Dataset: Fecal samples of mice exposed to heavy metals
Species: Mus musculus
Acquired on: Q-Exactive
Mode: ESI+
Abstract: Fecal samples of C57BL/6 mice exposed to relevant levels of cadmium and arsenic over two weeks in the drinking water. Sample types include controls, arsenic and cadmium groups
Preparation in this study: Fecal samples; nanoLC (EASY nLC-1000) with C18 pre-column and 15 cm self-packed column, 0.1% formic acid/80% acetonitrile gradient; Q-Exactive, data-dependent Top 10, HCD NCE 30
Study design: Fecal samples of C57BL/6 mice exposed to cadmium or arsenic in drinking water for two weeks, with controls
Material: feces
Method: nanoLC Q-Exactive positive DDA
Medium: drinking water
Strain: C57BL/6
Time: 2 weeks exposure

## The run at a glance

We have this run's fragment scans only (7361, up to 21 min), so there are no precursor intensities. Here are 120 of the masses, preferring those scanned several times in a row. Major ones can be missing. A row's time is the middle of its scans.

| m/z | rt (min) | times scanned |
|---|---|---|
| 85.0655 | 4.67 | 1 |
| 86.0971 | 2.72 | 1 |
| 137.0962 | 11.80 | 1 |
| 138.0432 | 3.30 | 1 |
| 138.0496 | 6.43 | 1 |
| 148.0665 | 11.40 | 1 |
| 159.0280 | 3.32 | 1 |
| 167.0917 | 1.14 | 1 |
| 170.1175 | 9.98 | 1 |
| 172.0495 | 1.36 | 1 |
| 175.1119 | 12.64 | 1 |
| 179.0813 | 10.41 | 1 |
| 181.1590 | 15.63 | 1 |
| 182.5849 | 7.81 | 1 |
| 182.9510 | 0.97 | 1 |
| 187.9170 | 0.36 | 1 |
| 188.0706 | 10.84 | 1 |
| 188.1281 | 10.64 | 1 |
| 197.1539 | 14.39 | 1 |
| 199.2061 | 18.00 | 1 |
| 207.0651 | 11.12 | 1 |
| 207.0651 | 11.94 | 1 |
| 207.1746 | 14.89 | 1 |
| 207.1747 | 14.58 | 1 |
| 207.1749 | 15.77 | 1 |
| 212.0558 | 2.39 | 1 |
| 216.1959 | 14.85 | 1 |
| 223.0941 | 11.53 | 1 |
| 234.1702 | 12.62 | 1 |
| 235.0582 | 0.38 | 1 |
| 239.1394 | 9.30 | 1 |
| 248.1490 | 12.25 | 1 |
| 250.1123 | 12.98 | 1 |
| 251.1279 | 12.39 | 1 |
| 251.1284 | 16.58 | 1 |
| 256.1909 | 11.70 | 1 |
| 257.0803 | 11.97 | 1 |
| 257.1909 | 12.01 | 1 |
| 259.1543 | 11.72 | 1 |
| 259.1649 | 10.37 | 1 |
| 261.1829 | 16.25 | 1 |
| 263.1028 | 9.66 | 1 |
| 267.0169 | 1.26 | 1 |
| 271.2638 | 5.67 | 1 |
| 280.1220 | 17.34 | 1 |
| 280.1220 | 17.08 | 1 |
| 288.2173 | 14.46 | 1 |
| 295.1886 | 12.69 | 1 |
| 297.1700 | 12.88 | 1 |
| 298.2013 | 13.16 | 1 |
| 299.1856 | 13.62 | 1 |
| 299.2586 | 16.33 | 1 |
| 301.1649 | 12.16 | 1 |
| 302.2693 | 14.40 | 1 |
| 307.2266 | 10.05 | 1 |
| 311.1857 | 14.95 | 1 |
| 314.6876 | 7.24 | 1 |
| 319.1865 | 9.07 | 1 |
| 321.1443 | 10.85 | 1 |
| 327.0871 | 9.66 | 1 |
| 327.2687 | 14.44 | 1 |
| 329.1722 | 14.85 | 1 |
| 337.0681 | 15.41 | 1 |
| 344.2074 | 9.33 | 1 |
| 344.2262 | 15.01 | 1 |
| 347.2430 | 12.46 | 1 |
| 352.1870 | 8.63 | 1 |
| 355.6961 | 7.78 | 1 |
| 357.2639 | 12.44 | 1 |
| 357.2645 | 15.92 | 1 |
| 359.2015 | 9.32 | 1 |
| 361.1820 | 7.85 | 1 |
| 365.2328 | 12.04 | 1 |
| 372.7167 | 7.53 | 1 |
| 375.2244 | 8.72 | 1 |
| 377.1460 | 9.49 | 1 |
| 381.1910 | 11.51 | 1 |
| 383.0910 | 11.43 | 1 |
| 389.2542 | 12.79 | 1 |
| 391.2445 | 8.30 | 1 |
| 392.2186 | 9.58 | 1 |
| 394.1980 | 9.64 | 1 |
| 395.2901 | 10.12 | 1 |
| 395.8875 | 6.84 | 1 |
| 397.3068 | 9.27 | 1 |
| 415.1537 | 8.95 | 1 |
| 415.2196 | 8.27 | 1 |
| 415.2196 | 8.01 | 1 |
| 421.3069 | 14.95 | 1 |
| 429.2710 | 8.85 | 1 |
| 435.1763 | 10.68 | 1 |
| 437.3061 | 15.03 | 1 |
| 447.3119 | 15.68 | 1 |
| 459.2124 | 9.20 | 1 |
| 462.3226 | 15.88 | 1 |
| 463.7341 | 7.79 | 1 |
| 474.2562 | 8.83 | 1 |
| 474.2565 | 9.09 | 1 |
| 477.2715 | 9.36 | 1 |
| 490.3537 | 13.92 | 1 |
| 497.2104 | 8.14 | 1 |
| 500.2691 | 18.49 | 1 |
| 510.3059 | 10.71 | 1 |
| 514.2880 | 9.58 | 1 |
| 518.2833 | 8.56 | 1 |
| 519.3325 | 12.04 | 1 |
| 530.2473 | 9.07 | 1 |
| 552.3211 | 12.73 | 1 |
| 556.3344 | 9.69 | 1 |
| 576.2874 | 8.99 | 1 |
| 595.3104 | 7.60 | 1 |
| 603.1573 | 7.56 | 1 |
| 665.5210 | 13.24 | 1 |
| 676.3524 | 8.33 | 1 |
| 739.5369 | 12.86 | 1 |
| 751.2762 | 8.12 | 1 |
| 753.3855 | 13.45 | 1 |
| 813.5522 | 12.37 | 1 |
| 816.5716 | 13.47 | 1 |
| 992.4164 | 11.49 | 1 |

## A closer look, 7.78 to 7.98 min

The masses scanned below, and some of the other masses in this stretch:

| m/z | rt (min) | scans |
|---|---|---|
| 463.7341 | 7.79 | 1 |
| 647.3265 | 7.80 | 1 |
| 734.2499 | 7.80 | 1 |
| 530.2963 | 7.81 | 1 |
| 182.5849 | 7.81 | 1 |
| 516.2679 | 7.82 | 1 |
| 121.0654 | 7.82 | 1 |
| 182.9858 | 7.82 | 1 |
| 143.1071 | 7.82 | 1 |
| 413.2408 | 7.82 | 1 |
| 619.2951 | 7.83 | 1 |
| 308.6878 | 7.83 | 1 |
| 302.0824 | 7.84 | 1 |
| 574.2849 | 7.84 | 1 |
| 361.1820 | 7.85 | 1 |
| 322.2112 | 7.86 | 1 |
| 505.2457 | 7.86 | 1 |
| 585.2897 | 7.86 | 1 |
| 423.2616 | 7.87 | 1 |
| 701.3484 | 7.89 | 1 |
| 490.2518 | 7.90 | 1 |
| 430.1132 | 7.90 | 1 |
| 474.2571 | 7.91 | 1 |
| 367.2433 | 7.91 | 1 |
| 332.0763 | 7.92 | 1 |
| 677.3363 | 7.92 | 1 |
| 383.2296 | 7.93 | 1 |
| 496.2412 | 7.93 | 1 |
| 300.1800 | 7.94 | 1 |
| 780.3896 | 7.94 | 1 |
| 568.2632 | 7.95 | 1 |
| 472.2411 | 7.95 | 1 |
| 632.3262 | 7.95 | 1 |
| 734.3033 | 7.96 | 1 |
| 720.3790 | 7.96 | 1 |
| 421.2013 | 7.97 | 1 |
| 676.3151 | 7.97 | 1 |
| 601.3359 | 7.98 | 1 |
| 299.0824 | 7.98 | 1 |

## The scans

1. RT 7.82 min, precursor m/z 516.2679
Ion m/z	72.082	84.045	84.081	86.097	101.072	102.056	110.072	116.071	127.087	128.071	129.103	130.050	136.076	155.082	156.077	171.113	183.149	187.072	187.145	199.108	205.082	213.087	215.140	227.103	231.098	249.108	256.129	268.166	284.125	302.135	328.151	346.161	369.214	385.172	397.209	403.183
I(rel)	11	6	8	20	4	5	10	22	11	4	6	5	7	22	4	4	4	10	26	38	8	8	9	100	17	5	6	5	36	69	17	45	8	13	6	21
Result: Small ions: 116.071 C5H10NO2+, 110.072 C5H8N3+, 86.097 C5H12N+, 84.081 C5H10N+, 72.082 C4H10N+.

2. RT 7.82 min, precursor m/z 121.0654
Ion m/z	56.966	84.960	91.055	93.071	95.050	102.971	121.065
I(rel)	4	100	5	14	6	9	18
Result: Precursor loses CO to 93.071. Small ions: 95.050 C6H7O+, 93.071 C7H9+.

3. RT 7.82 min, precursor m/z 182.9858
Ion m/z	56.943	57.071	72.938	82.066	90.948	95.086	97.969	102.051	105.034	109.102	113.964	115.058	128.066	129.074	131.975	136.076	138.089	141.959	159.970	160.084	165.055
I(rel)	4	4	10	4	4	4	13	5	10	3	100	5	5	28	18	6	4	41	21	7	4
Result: Likely inorganic or metal-containing ion. Estimated probability 0.80.

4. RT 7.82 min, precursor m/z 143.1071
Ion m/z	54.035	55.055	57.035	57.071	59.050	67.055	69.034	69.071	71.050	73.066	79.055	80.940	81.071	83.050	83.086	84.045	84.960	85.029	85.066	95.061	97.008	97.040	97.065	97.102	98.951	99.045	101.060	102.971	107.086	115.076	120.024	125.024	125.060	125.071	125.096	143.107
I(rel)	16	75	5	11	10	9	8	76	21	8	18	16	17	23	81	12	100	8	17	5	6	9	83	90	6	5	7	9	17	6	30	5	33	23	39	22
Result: C8H15O2+; most likely C8H14O2 as [M+H]+. No structure assigned. Estimated probability 0.83.

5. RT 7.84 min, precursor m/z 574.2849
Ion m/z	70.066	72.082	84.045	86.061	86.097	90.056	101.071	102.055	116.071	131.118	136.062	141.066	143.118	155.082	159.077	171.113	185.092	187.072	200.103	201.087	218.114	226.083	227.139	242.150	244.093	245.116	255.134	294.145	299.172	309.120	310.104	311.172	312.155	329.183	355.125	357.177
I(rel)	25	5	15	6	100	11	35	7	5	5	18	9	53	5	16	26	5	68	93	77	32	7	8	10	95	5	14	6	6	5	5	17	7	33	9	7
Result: Small ions: 159.077 C6H11N2O3+, 101.071 C4H9N2O+, 86.097 C5H12N+, 84.045 C4H6NO+, 70.066 C4H8N+.

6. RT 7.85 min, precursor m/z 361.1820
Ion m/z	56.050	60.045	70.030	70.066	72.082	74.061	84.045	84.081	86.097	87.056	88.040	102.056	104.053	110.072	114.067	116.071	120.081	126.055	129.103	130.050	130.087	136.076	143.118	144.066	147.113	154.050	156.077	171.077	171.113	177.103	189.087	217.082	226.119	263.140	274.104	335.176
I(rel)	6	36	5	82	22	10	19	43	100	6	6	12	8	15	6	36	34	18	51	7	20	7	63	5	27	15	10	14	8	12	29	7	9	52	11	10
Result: Small ions: 116.071 C5H10NO2+, 86.097 C5H12N+, 84.081 C5H10N+, 70.066 C4H8N+, 60.045 C2H6NO+.

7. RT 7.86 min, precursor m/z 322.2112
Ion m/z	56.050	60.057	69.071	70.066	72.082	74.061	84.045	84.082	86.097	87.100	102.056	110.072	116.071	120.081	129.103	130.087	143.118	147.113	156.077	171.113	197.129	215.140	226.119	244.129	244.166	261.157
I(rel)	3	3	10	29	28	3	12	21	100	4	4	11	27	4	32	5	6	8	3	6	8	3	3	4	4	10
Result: Formula candidates: C17H28N3O3+, score 0.09. Small ions: 116.071 C5H10NO2+, 86.097 C5H12N+, 84.082 C5H10N+, 72.082 C4H10N+, 70.066 C4H8N+.

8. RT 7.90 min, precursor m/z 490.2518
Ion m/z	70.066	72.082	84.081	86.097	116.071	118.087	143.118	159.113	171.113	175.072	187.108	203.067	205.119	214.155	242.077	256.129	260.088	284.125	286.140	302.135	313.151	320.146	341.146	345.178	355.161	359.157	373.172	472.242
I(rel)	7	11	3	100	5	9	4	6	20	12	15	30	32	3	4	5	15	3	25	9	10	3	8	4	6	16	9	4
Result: Small ions: 118.087 C5H12NO2+, 86.097 C5H12N+, 72.082 C4H10N+, 70.066 C4H8N+.

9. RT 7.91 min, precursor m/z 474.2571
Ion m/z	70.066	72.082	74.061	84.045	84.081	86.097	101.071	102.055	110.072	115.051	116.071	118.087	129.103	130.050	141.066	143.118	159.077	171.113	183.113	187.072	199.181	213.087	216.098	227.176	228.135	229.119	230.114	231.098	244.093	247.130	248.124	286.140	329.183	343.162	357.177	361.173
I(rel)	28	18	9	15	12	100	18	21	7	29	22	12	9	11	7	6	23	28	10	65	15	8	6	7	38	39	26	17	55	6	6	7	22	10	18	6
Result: C20H36N5O8+; most likely C20H35N5O8 as [M+H]+. No structure assigned. Estimated probability 0.99. Class: Polypeptides.

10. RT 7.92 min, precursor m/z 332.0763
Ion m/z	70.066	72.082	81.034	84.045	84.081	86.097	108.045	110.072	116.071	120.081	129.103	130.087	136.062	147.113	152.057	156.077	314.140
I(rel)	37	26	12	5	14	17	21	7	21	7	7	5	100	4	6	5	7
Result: [M+H]+ of C10H14N5O6P, probably Deoxyadenosine monophosphate, Nc1ncnc2c1ncn2C1CC(O)C(COP(=O)(O)O)O1. This scan alone may not settle the call. Estimated probability 0.74.
Ranked candidates for C10H14N5O6P [M+H]+: Deoxyadenosine monophosphate, Nc1ncnc2c1ncn2C1CC(O)C(COP(=O)(O)O)O1 0.74; not listed 0.26

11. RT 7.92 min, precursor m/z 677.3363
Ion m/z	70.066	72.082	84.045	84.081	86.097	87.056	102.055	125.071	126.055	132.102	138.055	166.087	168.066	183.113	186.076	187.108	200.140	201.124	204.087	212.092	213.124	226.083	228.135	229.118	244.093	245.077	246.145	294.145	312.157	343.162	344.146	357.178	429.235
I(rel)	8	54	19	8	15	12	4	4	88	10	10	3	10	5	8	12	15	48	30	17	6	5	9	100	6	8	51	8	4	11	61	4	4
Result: Small ions: 87.056 C3H7N2O+, 86.097 C5H12N+, 84.045 C4H6NO+, 72.082 C4H10N+, 70.066 C4H8N+.

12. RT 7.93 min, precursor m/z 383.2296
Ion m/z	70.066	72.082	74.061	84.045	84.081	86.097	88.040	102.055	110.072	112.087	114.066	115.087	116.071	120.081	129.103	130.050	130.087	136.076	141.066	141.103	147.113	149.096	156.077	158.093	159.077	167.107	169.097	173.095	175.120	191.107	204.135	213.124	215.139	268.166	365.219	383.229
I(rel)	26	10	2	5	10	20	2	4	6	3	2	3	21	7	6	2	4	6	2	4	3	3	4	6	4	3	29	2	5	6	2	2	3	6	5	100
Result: C18H31N4O5+; most likely C18H30N4O5 as [M+H]+. No structure assigned. Estimated probability 0.78.

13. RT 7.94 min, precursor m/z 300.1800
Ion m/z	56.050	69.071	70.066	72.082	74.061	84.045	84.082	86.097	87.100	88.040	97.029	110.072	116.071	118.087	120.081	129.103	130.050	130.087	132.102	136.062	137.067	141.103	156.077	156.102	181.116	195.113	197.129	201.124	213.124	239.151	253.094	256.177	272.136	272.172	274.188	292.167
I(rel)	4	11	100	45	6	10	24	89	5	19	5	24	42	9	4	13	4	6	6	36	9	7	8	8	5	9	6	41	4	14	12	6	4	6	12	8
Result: Formula candidates: C15H26NO5+, score 0.26. Small ions: 116.071 C5H10NO2+, 86.097 C5H12N+, 84.082 C5H10N+, 72.082 C4H10N+, 70.066 C4H8N+.

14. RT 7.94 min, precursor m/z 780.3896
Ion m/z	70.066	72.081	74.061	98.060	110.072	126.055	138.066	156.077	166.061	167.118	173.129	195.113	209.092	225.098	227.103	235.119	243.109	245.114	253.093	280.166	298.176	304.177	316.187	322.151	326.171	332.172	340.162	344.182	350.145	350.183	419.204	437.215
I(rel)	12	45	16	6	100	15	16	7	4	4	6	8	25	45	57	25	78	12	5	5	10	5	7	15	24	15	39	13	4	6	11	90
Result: Best ion formula, uncertain: C34H54N9O12+. Estimated probability 0.69.
Ranked candidates for C34H53N9O12 [M+H]+: CC(=O)NC(C(=O)NC(C(=O)NC(C(=O)N1CCCC1C(=O)N1CCCC1C(=O)NC(Cc1cnc[nH]1)C(=O)NC(CO)C(=O)O)C(C)C)C(C)O)C(C)O (in silico) 0.16; not listed 0.84

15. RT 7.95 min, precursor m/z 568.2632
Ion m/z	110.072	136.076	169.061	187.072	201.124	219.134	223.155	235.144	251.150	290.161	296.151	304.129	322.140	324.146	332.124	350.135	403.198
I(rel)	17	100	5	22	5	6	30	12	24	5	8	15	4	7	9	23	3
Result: C25H38N5O10+; most likely C25H37N5O10 as [M+H]+. No structure assigned. Estimated probability 0.88.
Ranked candidates for C25H37N5O10 [M+H]+: CC(C)C(NC(=O)C(Cc1ccc(O)cc1)NC(=O)CNC(=O)C(N)CCC(=O)O)C(=O)NC(C(=O)O)C(C)O (in silico) 0.13; not listed 0.87

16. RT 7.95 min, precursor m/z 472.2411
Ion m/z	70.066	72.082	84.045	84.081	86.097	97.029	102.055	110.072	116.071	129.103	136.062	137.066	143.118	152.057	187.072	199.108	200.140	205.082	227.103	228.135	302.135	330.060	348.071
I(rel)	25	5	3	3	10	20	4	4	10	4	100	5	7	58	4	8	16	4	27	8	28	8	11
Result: C20H34N5O8+; most likely C20H33N5O8 as [M+H]+. No structure assigned. This scan alone may not settle the call. Estimated probability 0.83.
Ranked candidates for C20H33N5O8 [M+H]+: CC(C)C(NC(=O)C(N)CCC(N)=O)C(=O)NC(CCC(=O)O)C(=O)N1CCCC1C(=O)O (in silico) 0.14; not listed 0.86

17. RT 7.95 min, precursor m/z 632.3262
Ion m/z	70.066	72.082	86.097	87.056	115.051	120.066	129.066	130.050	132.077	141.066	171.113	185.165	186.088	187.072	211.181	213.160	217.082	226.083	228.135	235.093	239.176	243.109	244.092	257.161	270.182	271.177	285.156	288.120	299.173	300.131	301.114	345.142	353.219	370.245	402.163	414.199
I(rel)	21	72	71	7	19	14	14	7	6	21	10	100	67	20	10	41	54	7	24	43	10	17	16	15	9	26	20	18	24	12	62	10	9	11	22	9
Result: Small ions: 141.066 C6H9N2O2+, 115.051 C4H7N2O2+, 86.097 C5H12N+, 72.082 C4H10N+, 70.066 C4H8N+.

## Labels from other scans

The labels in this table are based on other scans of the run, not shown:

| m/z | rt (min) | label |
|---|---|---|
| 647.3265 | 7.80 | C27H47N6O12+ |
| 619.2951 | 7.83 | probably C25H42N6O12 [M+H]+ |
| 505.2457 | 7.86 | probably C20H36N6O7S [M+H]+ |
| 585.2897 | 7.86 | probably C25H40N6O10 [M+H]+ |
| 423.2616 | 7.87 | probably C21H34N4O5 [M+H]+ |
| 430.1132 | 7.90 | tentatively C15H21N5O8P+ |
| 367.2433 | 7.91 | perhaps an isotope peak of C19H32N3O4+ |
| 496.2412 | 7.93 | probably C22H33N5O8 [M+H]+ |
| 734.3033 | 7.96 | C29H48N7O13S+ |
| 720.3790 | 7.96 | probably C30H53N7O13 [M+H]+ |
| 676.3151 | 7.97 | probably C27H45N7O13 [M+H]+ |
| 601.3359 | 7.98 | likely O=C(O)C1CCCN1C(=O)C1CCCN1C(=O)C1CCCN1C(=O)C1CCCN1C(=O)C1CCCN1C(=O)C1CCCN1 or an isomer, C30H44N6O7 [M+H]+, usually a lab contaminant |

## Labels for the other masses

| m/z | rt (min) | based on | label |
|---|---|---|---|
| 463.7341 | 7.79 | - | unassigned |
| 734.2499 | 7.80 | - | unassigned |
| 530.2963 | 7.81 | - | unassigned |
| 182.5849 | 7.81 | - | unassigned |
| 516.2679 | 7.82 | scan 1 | unassigned |
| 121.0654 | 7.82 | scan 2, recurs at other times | unassigned (perhaps background, or a peak's tail) |
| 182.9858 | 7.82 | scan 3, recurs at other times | probably an inorganic or metal-containing ion (perhaps background, or a peak's tail) |
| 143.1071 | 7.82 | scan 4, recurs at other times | probably C8H14O2 [M+H]+ (perhaps background, or a peak's tail) |
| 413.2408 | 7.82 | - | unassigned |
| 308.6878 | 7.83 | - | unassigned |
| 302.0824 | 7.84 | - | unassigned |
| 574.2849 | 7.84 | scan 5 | unassigned |
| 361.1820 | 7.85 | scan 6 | unassigned |
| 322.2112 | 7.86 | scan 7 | unassigned |
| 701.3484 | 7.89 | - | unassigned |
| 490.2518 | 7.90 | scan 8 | unassigned |
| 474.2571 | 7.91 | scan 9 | probably C20H35N5O8 [M+H]+ |
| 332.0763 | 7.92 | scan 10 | likely Deoxyadenosine monophosphate, C10H14N5O6P [M+H]+ |
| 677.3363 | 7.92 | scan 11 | unassigned |
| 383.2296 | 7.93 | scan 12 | probably C18H30N4O5 [M+H]+ |
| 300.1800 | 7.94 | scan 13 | unassigned |
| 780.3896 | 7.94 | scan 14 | tentatively C34H54N9O12+ |
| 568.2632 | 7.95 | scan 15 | probably C25H37N5O10 [M+H]+ |
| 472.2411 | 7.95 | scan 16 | probably C20H33N5O8 [M+H]+ |
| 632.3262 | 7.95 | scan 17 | unassigned |
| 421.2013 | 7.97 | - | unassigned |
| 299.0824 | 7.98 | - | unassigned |